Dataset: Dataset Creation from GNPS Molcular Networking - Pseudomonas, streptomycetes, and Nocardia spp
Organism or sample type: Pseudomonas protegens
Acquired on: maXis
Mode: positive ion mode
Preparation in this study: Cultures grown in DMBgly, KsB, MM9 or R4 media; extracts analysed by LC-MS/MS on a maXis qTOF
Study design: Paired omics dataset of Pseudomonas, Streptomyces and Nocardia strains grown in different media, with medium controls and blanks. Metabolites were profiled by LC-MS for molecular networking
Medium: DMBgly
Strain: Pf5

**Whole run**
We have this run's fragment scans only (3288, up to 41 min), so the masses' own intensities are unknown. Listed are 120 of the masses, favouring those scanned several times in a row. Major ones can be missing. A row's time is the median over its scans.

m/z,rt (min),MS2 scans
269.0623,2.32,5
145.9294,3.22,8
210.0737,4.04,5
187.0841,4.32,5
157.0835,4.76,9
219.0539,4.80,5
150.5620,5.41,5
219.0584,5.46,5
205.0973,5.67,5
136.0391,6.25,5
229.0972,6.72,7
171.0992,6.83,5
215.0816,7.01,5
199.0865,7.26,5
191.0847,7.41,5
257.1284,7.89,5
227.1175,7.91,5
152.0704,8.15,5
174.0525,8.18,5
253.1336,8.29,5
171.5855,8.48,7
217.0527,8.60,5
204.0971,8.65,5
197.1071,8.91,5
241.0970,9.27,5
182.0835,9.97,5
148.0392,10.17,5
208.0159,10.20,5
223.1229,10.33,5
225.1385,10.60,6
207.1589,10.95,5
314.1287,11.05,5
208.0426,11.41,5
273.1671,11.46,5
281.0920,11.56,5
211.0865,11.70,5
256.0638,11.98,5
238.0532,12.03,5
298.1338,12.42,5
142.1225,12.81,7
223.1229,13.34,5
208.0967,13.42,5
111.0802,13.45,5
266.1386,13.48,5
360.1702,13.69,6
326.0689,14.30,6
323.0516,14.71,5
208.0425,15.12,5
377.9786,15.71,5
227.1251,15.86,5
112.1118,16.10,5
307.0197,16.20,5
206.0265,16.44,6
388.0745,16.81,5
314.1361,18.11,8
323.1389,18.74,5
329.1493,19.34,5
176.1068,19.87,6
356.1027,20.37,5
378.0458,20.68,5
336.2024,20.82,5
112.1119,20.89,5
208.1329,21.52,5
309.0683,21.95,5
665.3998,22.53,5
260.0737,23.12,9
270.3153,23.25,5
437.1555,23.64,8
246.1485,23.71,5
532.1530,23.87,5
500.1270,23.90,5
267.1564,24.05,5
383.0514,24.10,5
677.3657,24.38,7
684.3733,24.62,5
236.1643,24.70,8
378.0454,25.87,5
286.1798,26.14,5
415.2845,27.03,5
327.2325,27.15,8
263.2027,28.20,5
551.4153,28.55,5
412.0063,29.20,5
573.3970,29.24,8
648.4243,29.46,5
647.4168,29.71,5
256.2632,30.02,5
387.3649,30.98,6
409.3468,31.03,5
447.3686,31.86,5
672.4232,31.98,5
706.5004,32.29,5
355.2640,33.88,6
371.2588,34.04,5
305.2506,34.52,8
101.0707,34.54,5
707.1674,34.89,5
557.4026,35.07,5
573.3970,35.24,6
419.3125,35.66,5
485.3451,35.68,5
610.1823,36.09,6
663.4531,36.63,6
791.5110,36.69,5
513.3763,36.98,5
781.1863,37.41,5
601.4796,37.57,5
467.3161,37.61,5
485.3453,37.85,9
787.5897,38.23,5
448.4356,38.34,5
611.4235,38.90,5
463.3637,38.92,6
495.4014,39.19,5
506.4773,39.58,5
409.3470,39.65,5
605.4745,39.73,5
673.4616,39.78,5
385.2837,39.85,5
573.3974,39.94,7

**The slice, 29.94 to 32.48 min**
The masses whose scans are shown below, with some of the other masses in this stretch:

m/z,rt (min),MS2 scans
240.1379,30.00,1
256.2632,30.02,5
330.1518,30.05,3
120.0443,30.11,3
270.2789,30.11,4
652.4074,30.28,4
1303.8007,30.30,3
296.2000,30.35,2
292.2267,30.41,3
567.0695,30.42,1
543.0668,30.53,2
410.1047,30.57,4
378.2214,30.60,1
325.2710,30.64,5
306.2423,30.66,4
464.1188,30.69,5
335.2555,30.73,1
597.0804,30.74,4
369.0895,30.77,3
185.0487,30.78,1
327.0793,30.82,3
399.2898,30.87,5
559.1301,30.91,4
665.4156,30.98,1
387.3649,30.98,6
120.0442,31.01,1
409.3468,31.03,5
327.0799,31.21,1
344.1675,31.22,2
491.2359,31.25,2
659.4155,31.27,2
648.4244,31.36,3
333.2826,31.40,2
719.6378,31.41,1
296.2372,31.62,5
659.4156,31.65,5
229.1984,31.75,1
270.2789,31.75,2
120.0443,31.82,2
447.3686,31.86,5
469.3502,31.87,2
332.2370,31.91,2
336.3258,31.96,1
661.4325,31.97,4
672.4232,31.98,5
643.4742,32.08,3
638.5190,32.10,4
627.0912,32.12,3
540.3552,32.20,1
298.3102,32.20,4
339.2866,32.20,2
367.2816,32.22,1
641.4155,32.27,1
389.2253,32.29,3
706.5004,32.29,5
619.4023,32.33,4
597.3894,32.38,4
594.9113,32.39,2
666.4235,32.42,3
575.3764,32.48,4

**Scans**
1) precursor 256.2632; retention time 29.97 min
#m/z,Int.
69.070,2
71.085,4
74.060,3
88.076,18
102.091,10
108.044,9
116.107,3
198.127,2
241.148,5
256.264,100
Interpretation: [M+H]+ of C16H33NO; a weak lead is Palmitamide, CCCCCCCCCCCCCCCC(N)=O or something close to it.
Assigned peaks: 69.070 C5H9+; 71.085 C5H11+; 74.060 C3H8NO+; 88.076 C4H10NO+; 102.091 C5H12NO+; 116.107 C6H14NO+; 256.264 C16H34NO+ (precursor)

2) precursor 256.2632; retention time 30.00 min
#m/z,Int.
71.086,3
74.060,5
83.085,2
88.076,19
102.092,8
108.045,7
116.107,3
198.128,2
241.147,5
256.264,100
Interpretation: [M+H]+ of C16H33NO; a weak lead is Palmitamide, CCCCCCCCCCCCCCCC(N)=O or something close to it.
Assigned peaks: 71.086 C5H11+; 74.060 C3H8NO+; 83.085 C6H11+; 88.076 C4H10NO+; 102.092 C5H12NO+; 116.107 C6H14NO+; 256.264 C16H34NO+ (precursor)

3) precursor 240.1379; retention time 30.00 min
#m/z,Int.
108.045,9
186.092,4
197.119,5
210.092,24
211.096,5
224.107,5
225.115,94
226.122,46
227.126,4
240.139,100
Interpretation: The ion is C16H18NO+.
Assigned peaks: 108.045 C6H6NO+; 186.092 C12H12NO+ (C4H6 lost); 210.092 C14H12NO+ (C2H6 lost); 224.107 C15H14NO+ (CH4 lost); 225.115 C15H15NO+•; 226.122 C15H16NO+ (CH2 lost); 240.139 C16H18NO+ (precursor)

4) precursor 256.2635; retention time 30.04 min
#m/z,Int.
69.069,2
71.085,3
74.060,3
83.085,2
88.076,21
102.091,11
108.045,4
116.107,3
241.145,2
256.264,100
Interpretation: [M+H]+ of C16H33NO; probably Palmitamide, CCCCCCCCCCCCCCCC(N)=O or a near isomer.
Assigned peaks: 69.069 C5H9+; 71.085 C5H11+; 74.060 C3H8NO+; 83.085 C6H11+; 88.076 C4H10NO+; 102.091 C5H12NO+; 116.107 C6H14NO+; 256.264 C16H34NO+ (precursor)

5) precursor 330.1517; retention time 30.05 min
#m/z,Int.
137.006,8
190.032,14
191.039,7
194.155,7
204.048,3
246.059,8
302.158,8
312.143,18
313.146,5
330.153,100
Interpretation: C19H24NO2S+; most likely C19H23NO2S as [M+H]+. No structure assigned.
Assigned peaks: 137.006 C7H5OS+; 190.032 C10H8NOS+; 191.039 C10H9NOS+•; 194.155 C12H20NO+; 204.048 C11H10NOS+; 246.059 C13H12NO2S+ (C6H12 lost); 302.158 C18H24NOS+ (CO lost); 312.143 C19H22NOS+ (H2O lost); 330.153 C19H24NO2S+ (precursor)

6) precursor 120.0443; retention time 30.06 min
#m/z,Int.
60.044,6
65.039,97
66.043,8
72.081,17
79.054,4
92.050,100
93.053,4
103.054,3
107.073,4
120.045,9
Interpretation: [M+H-H2O]+ of C7H7NO2; probably 2-Aminobenzoic acid, Nc1ccccc1C(=O)O or a near isomer.
Assigned peaks: 65.039 C5H5+ (C2HNO lost); 92.050 C6H6N+ (CO lost); 120.045 C7H6NO+ (precursor)
Chance of each structure for C7H7NO2 [M+H-H2O]+: 2-Aminobenzoic acid, Nc1ccccc1C(=O)O (0.47); other (0.53)

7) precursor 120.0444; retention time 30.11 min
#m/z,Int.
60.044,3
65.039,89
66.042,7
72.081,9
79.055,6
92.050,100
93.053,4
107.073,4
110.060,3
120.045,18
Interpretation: Best ion formula, uncertain: C7H6NO+. The call may need more than this one scan.
Assigned peaks: 65.039 C5H5+ (C2HNO lost); 92.050 C6H6N+ (CO lost); 120.045 C7H6NO+ (precursor)
Chance of each structure for C7H7NO2 [M+H-H2O]+: 2-Aminobenzoic acid, Nc1ccccc1C(=O)O (0.51); other (0.49)

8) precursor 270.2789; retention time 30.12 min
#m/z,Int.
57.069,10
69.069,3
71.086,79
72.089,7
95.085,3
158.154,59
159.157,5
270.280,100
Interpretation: C17H36NO+; most likely C17H35NO as [M+H]+. No structure assigned.
Assigned peaks: 57.069 C4H9+; 71.086 C5H11+; 158.154 C9H20NO+; 270.280 C17H36NO+ (precursor)
Chance of each structure for C17H35NO [M+H]+: N,N-bis(2-ethylhexyl)formamide, CCCCC(CC)CN(C=O)CC(CC)CCCC (0.17); N,N-dioctylformamide, CCCCCCCCN(C=O)CCCCCCCC (0.06); N-octylnonanamide, CCCCCCCCNC(=O)CCCCCCCC (0.04); other (0.73)

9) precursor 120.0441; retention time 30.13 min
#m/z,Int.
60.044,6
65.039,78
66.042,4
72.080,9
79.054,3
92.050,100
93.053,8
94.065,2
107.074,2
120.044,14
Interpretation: [M+H-H2O]+ of C7H7NO2; best candidate, uncertain: 2-Aminobenzoic acid, Nc1ccccc1C(=O)O. The call may need more than this one scan.
Assigned peaks: 65.039 C5H5+ (C2HNO lost); 92.050 C6H6N+ (CO lost); 120.044 C7H6NO+ (precursor)
Chance of each structure for C7H7NO2 [M+H-H2O]+: 2-Aminobenzoic acid, Nc1ccccc1C(=O)O (0.64); other (0.36)

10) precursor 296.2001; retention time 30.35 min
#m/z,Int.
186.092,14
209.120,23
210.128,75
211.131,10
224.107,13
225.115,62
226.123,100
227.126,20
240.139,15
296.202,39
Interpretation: Best ion formula, uncertain: C20H26NO+.
Assigned peaks: 186.092 C12H12NO+; 209.120 C15H15N+•; 210.128 C15H16N+ (C5H10O lost); 224.107 C15H14NO+ (C5H12 lost); 225.115 C15H15NO+•; 226.123 C15H16NO+ (C5H10 lost); 240.139 C16H18NO+ (C4H8 lost); 296.202 C20H26NO+ (precursor)

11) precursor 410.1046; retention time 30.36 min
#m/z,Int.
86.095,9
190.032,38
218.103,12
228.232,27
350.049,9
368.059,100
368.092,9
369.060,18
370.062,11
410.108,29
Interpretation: Losses from the precursor: C3H6 to 368.059. No confident formula. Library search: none.

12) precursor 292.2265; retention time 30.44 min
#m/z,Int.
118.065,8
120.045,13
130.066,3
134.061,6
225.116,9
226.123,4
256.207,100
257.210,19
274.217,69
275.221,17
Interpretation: C18H30NO2+; most likely C18H29NO2 as [M+H]+. No structure assigned.
Assigned peaks: 118.065 C8H8N+; 120.045 C7H6NO+; 134.061 C8H8NO+; 256.207 C18H26N+ (2 H2O lost); 274.217 C18H28NO+ (H2O lost)

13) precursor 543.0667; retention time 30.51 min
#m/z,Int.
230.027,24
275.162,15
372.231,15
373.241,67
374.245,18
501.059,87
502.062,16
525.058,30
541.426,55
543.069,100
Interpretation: Losses from the precursor: H2O to 525.058, C2H2O to 501.059. No confident formula. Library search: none.

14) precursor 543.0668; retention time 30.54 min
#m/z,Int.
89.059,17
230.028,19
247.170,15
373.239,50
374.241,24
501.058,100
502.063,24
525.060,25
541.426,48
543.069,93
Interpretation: Losses from the precursor: H2O to 525.060, C2H2O to 501.058. Small ions: 89.059 C4H9O2+. No confident formula. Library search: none.

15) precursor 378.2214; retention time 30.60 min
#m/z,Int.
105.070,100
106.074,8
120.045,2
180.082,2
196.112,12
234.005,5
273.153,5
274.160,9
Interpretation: C28H28N+; most likely C28H27N as [M+H]+. No structure assigned.
Assigned peaks: 105.070 C8H9+; 196.112 C14H14N+; 274.160 C20H20N+
Chance of each structure for C28H27N [M+H]+: 4-(1-phenylethyl)-N-[4-(1-phenylethyl)phenyl]aniline, CC(c1ccccc1)c1ccc(Nc2ccc(C(C)c3ccccc3)cc2)cc1 (0.16); 2-(1-phenylethyl)-N-[2-(1-phenylethyl)phenyl]aniline, CC(c1ccccc1)c1ccccc1Nc1ccccc1C(C)c1ccccc1 (0.05); other (0.79)

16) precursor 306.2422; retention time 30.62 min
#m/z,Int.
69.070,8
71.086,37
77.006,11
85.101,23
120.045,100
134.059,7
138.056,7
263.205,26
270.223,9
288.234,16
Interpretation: The ion is C19H32NO2+.
Assigned peaks: 69.070 C5H9+; 71.086 C5H11+; 85.101 C6H13+; 120.045 C7H6NO+; 134.059 C8H8NO+; 138.056 C7H8NO2+; 270.223 C19H28N+ (2 H2O lost); 288.234 C19H30NO+ (H2O lost)

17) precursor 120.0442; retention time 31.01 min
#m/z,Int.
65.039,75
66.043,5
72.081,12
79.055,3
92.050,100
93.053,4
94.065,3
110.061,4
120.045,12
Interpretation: [M+H-H2O]+ of C7H7NO2; probably 2-Aminobenzoic acid, Nc1ccccc1C(=O)O or a near isomer.
Assigned peaks: 65.039 C5H5+ (C2HNO lost); 92.050 C6H6N+ (CO lost); 120.045 C7H6NO+ (precursor)
Chance of each structure for C7H7NO2 [M+H-H2O]+: 2-Aminobenzoic acid, Nc1ccccc1C(=O)O (0.47); other (0.53)

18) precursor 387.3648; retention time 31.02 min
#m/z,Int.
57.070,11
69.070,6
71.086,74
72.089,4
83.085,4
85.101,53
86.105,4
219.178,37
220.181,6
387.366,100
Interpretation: C24H51OS+; most likely C24H50OS as [M+H]+. No structure assigned.
Assigned peaks: 57.070 C4H9+; 69.070 C5H9+; 71.086 C5H11+; 83.085 C6H11+; 85.101 C6H13+; 219.178 C12H27OS+; 387.366 C24H51OS+ (precursor)
Chance of each structure for C24H50OS [M+H]+: 1-dodecylsulfinyldodecane, CCCCCCCCCCCCS(=O)CCCCCCCCCCCC (0.30); 5-dodecan-5-ylsulfinyldodecane, CCCCCCCC(CCCC)S(=O)C(CCCC)CCCCCCC (0.06); other (0.64)

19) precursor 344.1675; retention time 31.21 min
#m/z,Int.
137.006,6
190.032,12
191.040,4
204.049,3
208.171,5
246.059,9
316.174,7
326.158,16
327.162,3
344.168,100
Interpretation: Losses from the precursor: H2O to 326.158, CO to 316.174. Tentative formulas, best first: C14H27NNaO7+ 0.65; C20H26NO2S+ 0.33. The first would be C14H27NO7 as [M+Na]+. If C14H27NNaO7+: fragment formulas: 326.158 C14H25NNaO6+, 316.174 C13H27NNaO6+, 246.059 C7H13NNaO7+, 204.049 C5H11NNaO6+, 190.032 C4H9NNaO6+. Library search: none.

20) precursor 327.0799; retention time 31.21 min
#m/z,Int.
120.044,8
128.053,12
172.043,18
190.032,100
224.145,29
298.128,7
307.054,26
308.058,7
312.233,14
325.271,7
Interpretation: Tentative formulas, best first: C17H15N2O3S+ 0.31. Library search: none.

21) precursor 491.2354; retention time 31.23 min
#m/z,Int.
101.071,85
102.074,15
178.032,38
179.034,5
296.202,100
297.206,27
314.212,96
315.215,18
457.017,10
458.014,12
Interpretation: Small ions: 101.071 C4H9N2O+. Tentative formulas, best first: C23H36N2NaO8+ 0.39. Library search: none.

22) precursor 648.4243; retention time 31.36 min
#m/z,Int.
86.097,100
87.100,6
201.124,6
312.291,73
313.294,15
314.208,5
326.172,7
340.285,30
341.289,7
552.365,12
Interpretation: Small ions: 86.097 C5H12N+. Tentative formulas, best first: C32H62N3O8S+ 0.35. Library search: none.

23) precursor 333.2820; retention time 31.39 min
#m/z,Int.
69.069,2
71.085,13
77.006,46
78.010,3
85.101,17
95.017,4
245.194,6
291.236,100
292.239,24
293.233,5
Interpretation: Losses from the precursor: C3H6 to 291.236. Small ions: 85.101 C6H13+, 71.085 C5H11+. No confident formula. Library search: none.

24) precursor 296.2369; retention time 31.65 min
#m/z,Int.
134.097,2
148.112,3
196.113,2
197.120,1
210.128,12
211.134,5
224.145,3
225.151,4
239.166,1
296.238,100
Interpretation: C21H30N+; most likely C21H29N as [M+H]+. No structure assigned.
Assigned peaks: 134.097 C9H12N+; 148.112 C10H14N+; 196.113 C14H14N+; 210.128 C15H16N+ (C6H14 lost); 224.145 C16H18N+ (C5H12 lost); 225.151 C16H19N+•; 296.238 C21H30N+ (precursor)

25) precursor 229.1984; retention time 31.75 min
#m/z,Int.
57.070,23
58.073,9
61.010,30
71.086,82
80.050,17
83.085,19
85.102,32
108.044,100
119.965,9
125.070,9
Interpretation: The ion is C14H29S+. This scan alone may not settle the call.
Assigned peaks: 57.070 C4H9+; 61.010 C2H5S+; 71.086 C5H11+; 83.085 C6H11+; 85.102 C6H13+
Chance of each structure for C14H28S [M+H]+: 1-ethenylsulfanyldodecane, C=CSCCCCCCCCCCCC (0.10); other (0.90)

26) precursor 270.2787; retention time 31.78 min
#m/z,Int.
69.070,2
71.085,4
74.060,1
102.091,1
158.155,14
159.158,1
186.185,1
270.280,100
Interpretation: C17H36NO+; most likely C17H35NO as [M+H]+. No structure assigned.
Assigned peaks: 69.070 C5H9+; 71.085 C5H11+; 74.060 C3H8NO+; 102.091 C5H12NO+; 158.155 C9H20NO+; 186.185 C11H24NO+ (C6H12 lost); 270.280 C17H36NO+ (precursor)
Chance of each structure for C17H35NO [M+H]+: N-octylnonanamide, CCCCCCCCNC(=O)CCCCCCCC (0.14); N-(2-ethylhexyl)-3,5,5-trimethylhexanamide, CCCCC(CC)CNC(=O)CC(C)CC(C)(C)C (0.09); 7-methyl-N-octyloctanamide, CCCCCCCCNC(=O)CCCCCC(C)C (0.06); other (0.71)

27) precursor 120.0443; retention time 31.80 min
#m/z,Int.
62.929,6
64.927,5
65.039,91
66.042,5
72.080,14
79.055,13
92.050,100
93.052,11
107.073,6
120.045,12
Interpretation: [M+H-H2O]+ of C7H7NO2; best candidate, uncertain: 2-Aminobenzoic acid, Nc1ccccc1C(=O)O. The call may need more than this one scan.
Assigned peaks: 65.039 C5H5+ (C2HNO lost); 92.050 C6H6N+ (CO lost); 120.045 C7H6NO+ (precursor)
Chance of each structure for C7H7NO2 [M+H-H2O]+: 2-Aminobenzoic acid, Nc1ccccc1C(=O)O (0.66); other (0.34)

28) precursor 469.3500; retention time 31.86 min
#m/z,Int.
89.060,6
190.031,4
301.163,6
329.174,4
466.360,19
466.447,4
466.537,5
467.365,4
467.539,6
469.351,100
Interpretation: Best ion formula, uncertain: C26H54NaOS2+. This ion alone may not settle the call.

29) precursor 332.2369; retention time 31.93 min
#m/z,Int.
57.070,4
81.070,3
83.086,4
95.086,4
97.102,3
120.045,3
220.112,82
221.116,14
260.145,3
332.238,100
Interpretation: C24H30N+; most likely C24H29N as [M+H]+. No structure assigned.
Assigned peaks: 57.070 C4H9+; 83.086 C6H11+; 95.086 C7H11+; 220.112 C16H14N+; 332.238 C24H30N+ (precursor)
Chance of each structure for C24H29N [M+H]+: N-[4-(2,4,4-trimethylpentan-2-yl)phenyl]naphthalen-1-amine, CC(C)(C)CC(C)(C)c1ccc(Nc2cccc3ccccc23)cc1 (0.18); other (0.82)

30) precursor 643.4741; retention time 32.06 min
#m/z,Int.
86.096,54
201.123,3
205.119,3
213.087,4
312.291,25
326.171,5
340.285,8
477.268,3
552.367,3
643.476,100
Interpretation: Best ion formula, uncertain: C32H63N6O7+.
Assigned peaks: 86.096 C5H12N+; 201.123 C9H17N2O3+; 213.087 C9H13N2O4+; 312.291 C19H38NO2+; 326.171 C15H24N3O5+; 340.285 C20H38NO3+; 643.476 C32H63N6O7+ (precursor)

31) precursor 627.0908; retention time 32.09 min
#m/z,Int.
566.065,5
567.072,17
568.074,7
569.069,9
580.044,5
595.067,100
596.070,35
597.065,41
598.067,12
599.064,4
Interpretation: Losses from the precursor: CH4O to 595.067, C2H4O2 to 567.072. No confident formula. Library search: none.

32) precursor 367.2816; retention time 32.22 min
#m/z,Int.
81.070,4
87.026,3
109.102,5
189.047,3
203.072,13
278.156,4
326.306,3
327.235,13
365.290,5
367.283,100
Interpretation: Small ions: 81.070 C6H9+. No confident formula. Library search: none.

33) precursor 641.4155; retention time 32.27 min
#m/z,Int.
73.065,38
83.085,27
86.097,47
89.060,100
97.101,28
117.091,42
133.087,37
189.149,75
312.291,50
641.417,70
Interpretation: Small ions: 133.087 C6H13O3+, 117.091 C6H13O2+, 97.101 C7H13+, 89.060 C4H9O2+, 86.097 C5H12N+, 83.085 C6H11+, 73.065 C4H9O+. No confident formula. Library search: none.

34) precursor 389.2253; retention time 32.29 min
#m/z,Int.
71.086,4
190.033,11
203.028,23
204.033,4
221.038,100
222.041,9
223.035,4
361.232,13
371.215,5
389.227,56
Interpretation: Best ion formula, uncertain: C22H33N2O2S+.
Assigned peaks: 71.086 C5H11+; 190.033 C10H8NOS+; 203.028 C10H7N2OS+; 221.038 C10H9N2O2S+; 361.232 C21H33N2OS+ (CO lost); 371.215 C22H31N2OS+ (H2O lost); 389.227 C22H33N2O2S+ (precursor)

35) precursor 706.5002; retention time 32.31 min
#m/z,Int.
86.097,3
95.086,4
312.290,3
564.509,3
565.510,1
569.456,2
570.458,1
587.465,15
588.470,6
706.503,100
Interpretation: Small ions: 95.086 C7H11+, 86.097 C5H12N+. No confident formula. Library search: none.

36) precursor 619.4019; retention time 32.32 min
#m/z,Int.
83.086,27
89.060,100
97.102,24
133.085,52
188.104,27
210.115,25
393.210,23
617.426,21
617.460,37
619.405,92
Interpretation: Best ion formula, uncertain: C30H60NaO11+.
Assigned peaks: 83.086 C6H11+; 89.060 C4H9O2+; 97.102 C7H13+; 133.085 C6H13O3+; 393.210 C16H34NaO9+; 619.405 C30H60NaO11+ (precursor)

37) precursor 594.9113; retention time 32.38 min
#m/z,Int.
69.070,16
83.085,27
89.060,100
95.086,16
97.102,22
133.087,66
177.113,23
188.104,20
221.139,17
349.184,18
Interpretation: Small ions: 133.087 C6H13O3+, 97.102 C7H13+, 95.086 C7H11+, 89.060 C4H9O2+, 83.085 C6H11+, 69.070 C5H9+. No confident formula. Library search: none.

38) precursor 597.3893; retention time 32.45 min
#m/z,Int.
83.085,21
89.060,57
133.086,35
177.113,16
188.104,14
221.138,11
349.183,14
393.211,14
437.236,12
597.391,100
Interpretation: Small ions: 133.086 C6H13O3+, 89.060 C4H9O2+, 83.085 C6H11+. No confident formula. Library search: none.

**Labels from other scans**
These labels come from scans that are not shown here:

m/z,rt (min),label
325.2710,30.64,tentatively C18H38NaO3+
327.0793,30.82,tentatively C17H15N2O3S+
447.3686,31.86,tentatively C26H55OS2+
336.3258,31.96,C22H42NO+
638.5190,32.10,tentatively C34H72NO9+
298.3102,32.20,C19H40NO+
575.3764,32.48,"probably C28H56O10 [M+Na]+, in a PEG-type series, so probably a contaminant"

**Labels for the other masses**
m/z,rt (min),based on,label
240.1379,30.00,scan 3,C16H18NO+
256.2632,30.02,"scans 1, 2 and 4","likely Palmitamide or an isomer, C16H33NO [M+H]+, usually a lab contaminant"
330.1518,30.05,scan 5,probably C19H23NO2S [M+H]+
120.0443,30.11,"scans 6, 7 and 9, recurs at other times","likely 2-Aminobenzoic acid or an isomer, C7H7NO2 [M+H-H2O]+ (perhaps background, or a peak's tail)"
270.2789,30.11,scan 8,probably C17H35NO [M+H]+
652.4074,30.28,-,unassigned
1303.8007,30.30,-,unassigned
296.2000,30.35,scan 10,tentatively C20H26NO+
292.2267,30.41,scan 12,probably C18H29NO2 [M+H]+
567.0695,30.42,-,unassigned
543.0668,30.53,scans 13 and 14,unassigned
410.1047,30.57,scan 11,unassigned
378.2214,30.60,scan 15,probably C28H27N [M+H]+
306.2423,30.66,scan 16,C19H32NO2+
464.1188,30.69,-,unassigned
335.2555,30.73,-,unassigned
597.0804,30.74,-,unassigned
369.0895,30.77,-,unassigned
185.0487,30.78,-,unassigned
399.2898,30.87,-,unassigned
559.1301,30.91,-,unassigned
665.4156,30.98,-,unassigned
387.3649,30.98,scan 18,probably C24H50OS [M+H]+
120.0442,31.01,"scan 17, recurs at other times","likely 2-Aminobenzoic acid or an isomer, C7H7NO2 [M+H-H2O]+ (perhaps background, or a peak's tail)"
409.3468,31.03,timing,probably [M+Na]+ of the molecule that gives 387.3649 (C24H50OS)
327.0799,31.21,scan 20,unassigned
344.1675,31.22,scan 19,unassigned
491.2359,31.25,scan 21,unassigned
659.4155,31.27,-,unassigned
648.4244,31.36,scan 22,unassigned
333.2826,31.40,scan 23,unassigned
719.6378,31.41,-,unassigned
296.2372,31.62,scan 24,probably C21H29N [M+H]+
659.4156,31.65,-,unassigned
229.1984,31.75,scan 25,probably C14H29S+
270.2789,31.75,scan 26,probably C17H35NO [M+H]+
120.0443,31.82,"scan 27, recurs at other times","tentatively 2-Aminobenzoic acid, C7H7NO2 [M+H-H2O]+ (perhaps background, or a peak's tail)"
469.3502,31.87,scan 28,tentatively C26H54NaOS2+
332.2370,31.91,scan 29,probably C24H29N [M+H]+
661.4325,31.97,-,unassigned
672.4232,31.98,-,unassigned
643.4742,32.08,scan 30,tentatively C32H63N6O7+
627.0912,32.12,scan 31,unassigned
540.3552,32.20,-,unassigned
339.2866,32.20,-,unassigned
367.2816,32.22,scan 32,unassigned
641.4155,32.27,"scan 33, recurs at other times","unassigned (perhaps background, or a peak's tail)"
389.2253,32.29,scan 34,tentatively C22H33N2O2S+
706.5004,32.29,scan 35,unassigned
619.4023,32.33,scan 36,"tentatively C30H60NaO11+, in a PEG-type series, so probably a contaminant"
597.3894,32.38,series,"probably a PEG-type polymer or detergent, one of a series with steps of C2H4O"
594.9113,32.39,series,"probably a PEG-type polymer or detergent, one of a series with steps of C2H4O"
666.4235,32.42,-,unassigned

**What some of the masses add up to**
- At 30.98 min, 2 masses probably come from one molecule, C24H50OS: 387.3649 [M+H]+ and 409.3468 [M+Na]+.